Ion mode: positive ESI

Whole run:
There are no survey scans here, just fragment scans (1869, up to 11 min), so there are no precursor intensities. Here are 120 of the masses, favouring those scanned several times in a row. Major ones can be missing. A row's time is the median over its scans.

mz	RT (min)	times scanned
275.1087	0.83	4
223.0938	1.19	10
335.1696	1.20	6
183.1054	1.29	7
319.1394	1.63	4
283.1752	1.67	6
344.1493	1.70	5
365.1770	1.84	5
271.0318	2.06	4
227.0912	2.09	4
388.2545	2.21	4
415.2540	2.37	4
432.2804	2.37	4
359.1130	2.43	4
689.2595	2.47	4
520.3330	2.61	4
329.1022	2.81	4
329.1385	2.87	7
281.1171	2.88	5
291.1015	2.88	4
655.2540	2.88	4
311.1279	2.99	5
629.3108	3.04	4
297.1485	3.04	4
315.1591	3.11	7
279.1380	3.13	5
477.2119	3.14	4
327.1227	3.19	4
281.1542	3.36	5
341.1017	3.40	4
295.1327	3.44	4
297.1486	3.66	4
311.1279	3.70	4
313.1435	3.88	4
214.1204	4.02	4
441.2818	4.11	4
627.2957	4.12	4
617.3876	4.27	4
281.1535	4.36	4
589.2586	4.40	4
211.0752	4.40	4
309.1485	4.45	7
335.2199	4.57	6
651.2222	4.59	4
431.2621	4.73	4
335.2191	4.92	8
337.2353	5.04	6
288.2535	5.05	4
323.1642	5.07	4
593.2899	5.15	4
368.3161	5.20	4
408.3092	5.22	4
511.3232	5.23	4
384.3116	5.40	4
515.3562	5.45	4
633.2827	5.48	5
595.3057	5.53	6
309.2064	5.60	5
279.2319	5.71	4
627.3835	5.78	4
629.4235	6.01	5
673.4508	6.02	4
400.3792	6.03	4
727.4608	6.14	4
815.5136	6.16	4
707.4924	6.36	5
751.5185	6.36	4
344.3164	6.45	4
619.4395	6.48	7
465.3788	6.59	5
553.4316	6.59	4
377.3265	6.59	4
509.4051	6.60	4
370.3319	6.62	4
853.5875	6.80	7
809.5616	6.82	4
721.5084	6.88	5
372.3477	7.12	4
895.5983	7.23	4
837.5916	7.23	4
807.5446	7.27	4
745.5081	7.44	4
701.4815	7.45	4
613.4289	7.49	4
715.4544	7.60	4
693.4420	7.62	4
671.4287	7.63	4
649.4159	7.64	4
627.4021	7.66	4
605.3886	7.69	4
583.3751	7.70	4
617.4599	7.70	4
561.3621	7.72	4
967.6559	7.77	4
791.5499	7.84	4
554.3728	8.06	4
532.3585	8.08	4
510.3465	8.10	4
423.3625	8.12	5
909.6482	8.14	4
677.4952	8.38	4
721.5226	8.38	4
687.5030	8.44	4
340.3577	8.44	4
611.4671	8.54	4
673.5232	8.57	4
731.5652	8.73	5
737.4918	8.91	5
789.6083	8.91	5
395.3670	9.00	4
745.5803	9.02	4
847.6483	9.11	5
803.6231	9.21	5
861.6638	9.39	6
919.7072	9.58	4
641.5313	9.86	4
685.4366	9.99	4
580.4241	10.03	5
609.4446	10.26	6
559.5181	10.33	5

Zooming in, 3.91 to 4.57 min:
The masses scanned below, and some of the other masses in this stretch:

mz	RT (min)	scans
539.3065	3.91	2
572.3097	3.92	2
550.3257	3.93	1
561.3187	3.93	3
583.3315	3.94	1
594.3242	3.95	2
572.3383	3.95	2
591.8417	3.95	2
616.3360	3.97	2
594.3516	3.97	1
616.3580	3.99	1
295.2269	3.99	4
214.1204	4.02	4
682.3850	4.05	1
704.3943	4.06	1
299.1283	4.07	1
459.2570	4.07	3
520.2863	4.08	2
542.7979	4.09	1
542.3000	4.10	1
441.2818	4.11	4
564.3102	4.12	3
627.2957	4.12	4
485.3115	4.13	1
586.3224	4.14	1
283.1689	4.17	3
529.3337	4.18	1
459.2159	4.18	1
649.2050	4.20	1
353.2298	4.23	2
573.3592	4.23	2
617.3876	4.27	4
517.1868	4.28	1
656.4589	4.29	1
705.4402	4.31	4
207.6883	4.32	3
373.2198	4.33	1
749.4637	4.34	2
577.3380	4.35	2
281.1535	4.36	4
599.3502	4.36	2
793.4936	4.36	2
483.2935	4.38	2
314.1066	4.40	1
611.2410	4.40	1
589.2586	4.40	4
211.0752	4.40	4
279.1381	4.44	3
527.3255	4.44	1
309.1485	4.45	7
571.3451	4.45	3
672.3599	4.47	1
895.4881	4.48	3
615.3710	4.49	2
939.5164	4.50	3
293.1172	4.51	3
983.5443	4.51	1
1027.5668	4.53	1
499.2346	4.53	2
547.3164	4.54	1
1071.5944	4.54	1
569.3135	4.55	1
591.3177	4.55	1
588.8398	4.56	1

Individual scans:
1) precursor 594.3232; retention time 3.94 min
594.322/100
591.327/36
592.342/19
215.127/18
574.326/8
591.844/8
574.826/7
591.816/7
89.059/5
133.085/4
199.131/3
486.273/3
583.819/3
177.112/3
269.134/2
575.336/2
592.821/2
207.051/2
Ion formula probably C24H49N3NaO12+. This ion alone may not settle the call.

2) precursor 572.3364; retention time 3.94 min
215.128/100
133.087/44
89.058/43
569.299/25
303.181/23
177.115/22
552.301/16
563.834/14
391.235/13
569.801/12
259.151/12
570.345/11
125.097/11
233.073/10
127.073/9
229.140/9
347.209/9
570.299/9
[M+H]+ of C24H49N3O12; best candidate, uncertain: [N-]=[N+]=NCCOCCOCCOCCOCCOCCOCCOCCOCCOCCOCCOCCO. A better scan would help confirm this.
Chance of each structure for C24H49N3O12 [M+H]+: 0.68 [N-]=[N+]=NCCOCCOCCOCCOCCOCCOCCOCCOCCOCCOCCOCCO | 0.32 something else
Peak formulas, by exact mass: 177.115 C11H15NO+• | 215.128 C11H19O4+ | 303.181 C15H27O6+ | 391.235 C22H33NO5+•

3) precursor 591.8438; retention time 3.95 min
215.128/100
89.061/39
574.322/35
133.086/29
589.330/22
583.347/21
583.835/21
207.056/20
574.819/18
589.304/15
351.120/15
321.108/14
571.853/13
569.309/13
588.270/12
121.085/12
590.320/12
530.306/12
Small ions: 133.086 C6H13O3+, 121.085 C5H13O3+. Commonly read as 133.086 (polyethylene glycol unit), though other structures fit.

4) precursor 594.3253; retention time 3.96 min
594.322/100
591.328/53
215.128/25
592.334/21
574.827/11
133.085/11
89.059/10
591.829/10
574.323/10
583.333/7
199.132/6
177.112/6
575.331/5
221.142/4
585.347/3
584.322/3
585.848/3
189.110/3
Ion formula probably C30H45N5NaO6+. This spectrum alone may not be enough to confirm it.

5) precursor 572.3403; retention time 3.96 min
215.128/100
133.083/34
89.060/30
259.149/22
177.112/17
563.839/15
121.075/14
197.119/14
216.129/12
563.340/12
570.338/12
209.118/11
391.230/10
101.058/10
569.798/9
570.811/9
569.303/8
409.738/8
[M+H]+ of C24H49N3O12; best candidate, uncertain: [N-]=[N+]=NCCOCCOCCOCCOCCOCCOCCOCCOCCOCCOCCOCCO. A better scan would help confirm this.
Chance of each structure for C24H49N3O12 [M+H]+: 0.68 [N-]=[N+]=NCCOCCOCCOCCOCCOCCOCCOCCOCCOCCOCCOCCO | 0.32 something else
Peak formulas, by exact mass: 89.060 C4H9O2+ | 177.112 C8H17O4+ | 197.119 C14H15N+• | 215.128 C11H19O4+

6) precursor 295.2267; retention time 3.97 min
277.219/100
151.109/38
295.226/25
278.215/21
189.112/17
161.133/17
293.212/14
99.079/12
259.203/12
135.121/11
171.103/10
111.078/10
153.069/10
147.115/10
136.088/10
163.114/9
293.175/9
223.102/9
Ion formula C18H31O3+; adduct and structure open.

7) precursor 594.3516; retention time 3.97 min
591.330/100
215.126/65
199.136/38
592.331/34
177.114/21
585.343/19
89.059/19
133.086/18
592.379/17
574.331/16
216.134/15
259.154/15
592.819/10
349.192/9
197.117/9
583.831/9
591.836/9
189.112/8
Small ions: 133.086 C6H13O3+, 89.059 C4H9O2+. Commonly read as 133.086 (polyethylene glycol unit), 89.059 (polyethylene glycol unit), though other structures fit.

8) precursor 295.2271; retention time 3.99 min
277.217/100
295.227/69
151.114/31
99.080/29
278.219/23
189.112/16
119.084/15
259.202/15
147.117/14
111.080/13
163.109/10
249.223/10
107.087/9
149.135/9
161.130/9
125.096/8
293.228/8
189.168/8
Ion formula C18H31O3+; adduct and structure open.

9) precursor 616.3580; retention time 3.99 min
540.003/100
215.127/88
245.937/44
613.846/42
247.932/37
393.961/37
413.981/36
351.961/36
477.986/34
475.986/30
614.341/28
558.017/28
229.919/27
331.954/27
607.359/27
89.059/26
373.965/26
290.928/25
Small ions: 89.059 C4H9O2+. Commonly read as 89.059 (polyethylene glycol unit), though other structures fit.

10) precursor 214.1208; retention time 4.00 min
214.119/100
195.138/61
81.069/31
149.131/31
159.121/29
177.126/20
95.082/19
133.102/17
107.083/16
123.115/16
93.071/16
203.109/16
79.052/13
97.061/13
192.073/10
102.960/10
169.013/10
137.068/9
Ion formula probably C12H17NNaO+. This ion alone may not settle the call.

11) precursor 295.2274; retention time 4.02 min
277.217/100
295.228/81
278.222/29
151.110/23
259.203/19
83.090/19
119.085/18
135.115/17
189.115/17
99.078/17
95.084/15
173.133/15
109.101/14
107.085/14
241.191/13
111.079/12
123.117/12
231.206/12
Neutral losses: H2O to 277.217. Small ions: 123.117 C9H15+, 119.085 C9H11+, 109.101 C8H13+, 107.085 C8H11+.

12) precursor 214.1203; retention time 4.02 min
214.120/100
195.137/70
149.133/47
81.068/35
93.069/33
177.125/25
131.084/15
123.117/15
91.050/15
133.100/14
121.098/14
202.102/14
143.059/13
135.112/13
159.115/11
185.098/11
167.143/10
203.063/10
Ion formula C12H17NNaO+; adduct and structure open. This ion alone may not settle the call.

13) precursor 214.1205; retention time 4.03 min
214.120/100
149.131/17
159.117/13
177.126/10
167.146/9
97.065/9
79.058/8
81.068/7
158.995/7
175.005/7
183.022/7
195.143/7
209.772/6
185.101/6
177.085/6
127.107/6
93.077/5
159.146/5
Ion formula C12H17NNaO+; adduct and structure open. This ion alone may not settle the call.

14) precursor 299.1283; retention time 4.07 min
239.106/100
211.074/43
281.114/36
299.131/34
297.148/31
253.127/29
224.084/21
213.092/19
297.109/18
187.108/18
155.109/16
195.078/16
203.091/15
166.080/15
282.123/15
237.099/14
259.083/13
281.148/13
Ion formula probably C18H19O4+.

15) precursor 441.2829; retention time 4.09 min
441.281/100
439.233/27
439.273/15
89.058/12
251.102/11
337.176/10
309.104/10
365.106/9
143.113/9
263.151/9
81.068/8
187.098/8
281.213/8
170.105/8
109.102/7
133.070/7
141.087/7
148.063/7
Not annotated.

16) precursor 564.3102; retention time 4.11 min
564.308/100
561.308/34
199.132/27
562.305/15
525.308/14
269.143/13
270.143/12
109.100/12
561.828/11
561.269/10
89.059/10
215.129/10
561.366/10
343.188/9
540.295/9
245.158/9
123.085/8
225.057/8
Small ions: 109.100 C8H13+, 89.059 C4H9O2+. Commonly read as 89.059 (polyethylene glycol unit), though other structures fit.

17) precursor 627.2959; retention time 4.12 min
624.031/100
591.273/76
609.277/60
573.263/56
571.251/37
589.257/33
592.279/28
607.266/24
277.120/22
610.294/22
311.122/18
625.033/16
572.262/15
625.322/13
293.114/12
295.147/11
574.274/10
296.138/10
Neutral losses: 2 H2O to 591.273, 3 H2O to 573.263.

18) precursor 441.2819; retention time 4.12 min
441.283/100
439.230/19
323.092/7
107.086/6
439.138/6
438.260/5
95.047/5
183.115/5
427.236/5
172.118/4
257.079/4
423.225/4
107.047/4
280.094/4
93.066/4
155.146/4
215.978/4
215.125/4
Small ions: 107.086 C8H11+.

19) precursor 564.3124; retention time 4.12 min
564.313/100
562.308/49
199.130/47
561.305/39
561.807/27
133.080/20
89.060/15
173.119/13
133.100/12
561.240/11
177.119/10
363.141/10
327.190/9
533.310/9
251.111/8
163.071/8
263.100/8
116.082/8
Small ions: 133.100 C10H13+, 89.060 C4H9O2+. Commonly read as 89.060 (polyethylene glycol unit), though other structures fit.

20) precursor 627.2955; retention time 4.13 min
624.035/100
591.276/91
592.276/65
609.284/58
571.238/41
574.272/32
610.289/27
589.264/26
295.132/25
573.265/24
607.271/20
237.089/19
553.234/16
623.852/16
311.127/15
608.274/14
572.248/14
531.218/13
Neutral losses: H2O to 609.284, 3 H2O to 573.265.

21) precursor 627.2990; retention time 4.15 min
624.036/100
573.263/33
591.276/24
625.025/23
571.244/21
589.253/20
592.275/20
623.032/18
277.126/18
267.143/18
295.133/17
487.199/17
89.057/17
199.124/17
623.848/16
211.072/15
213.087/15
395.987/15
Neutral losses: 2 H2O to 591.276.

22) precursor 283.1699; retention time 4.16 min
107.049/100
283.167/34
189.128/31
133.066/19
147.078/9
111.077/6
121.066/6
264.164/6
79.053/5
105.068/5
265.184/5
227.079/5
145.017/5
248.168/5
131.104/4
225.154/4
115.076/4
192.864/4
Ion formula C19H23O2+; adduct and structure open. A better scan would help confirm this.
Peak formulas, by exact mass: 79.053 C6H7+ | 107.049 C7H7O+ | 115.076 C6H11O2+ | 121.066 C8H9O+ | 133.066 C9H9O+ | 189.128 C13H17O+ | 283.167 precursor

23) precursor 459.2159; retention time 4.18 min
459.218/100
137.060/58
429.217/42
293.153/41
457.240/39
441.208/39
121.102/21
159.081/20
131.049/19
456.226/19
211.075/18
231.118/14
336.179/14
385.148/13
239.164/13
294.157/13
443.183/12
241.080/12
Small ions: 137.060 C8H9O2+, 121.102 C9H13+.

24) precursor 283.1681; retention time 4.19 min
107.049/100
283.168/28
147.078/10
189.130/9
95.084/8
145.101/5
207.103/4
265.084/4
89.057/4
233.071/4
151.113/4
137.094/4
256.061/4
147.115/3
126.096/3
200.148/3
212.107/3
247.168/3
Ion formula C19H23O2+; adduct and structure open. A better scan would help confirm this.
Peak formulas, by exact mass: 107.049 C7H7O+ | 145.101 C11H13+ | 283.168 precursor

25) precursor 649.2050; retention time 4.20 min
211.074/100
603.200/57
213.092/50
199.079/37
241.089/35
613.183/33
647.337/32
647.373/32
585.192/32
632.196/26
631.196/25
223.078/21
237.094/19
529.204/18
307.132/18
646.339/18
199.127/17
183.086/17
Neutral losses: 2 H2O to 613.183, CH2O2 to 603.200.

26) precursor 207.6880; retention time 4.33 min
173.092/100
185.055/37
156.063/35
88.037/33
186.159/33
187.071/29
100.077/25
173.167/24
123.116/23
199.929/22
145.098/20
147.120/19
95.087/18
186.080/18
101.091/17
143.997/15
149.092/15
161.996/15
Unknown.

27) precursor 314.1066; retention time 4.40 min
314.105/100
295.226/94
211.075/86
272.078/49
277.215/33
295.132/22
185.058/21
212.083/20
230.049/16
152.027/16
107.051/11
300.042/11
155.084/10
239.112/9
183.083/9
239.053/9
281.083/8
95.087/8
No confident match or formula.

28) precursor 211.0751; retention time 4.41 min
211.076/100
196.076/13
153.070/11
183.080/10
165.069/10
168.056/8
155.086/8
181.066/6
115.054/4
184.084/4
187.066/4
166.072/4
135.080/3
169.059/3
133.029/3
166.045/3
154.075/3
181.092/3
Ion formula probably C14H11O2+.

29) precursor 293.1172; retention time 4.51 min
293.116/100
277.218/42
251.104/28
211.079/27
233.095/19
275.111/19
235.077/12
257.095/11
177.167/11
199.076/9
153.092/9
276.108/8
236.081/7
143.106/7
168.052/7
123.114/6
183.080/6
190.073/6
Ion formula probably C19H17O3+.

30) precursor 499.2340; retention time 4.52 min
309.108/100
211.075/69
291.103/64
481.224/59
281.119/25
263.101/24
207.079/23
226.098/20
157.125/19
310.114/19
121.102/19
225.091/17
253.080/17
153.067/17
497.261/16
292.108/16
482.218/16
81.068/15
Neutral losses: H2O to 481.224.

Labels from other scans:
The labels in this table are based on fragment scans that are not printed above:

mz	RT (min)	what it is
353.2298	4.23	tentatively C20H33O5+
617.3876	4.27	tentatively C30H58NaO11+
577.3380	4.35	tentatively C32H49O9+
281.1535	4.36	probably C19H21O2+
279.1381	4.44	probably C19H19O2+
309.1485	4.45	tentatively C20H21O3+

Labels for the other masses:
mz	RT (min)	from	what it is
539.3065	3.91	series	probably an ethoxylated polymer, in a series with steps of C2H4O
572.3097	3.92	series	probably an ethoxylated polymer, in a series with steps of C2H4O
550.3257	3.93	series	probably an ethoxylated polymer, in a series with steps of C2H4O
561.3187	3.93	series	probably an ethoxylated polymer, in a series with steps of C2H4O
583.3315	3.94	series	probably an ethoxylated polymer, in a series with steps of C2H4O
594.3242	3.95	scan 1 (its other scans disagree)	tentatively C24H49N3NaO12+
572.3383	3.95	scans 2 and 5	tentatively [N-]=[N+]=NCCOCCOCCOCCOCCOCCOCCOCCOCCOCCOCCOCCO, C24H49N3O12 [M+H]+, usually a lab contaminant
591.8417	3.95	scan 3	unlabelled
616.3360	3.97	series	probably an ethoxylated polymer, in a series with steps of C2H4O
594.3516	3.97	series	probably an ethoxylated polymer, in a series with steps of C2H4O
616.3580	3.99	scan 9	unlabelled
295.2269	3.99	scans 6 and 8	probably C18H31O3+
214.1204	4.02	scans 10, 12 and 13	tentatively C12H17NNaO+
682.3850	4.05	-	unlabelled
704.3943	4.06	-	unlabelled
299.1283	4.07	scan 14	tentatively C18H19O4+
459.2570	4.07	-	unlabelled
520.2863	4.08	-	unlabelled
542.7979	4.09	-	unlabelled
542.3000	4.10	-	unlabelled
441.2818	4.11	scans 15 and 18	unlabelled
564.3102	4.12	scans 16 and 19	unlabelled
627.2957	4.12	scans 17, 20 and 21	unlabelled
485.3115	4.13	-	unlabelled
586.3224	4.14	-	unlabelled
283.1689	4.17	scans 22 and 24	probably C19H23O2+
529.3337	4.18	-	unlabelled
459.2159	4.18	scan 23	unlabelled
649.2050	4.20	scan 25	unlabelled
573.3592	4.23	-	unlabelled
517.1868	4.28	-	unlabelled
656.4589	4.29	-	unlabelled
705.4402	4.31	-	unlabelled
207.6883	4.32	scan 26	unlabelled
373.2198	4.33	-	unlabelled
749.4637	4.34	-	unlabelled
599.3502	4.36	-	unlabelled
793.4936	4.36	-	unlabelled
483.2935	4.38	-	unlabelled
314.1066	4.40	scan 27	unlabelled
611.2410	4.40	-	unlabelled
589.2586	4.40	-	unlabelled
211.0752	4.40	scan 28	tentatively C14H11O2+
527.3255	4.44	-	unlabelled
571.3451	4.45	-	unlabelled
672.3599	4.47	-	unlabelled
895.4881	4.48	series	probably an ethoxylated polymer, in a series with steps of C2H4O
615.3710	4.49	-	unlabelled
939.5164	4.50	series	probably an ethoxylated polymer, in a series with steps of C2H4O
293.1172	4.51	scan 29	tentatively C19H17O3+
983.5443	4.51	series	probably an ethoxylated polymer, in a series with steps of C2H4O
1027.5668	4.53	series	probably an ethoxylated polymer, in a series with steps of C2H4O
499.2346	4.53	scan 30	unlabelled
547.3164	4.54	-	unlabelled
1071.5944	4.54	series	probably an ethoxylated polymer, in a series with steps of C2H4O
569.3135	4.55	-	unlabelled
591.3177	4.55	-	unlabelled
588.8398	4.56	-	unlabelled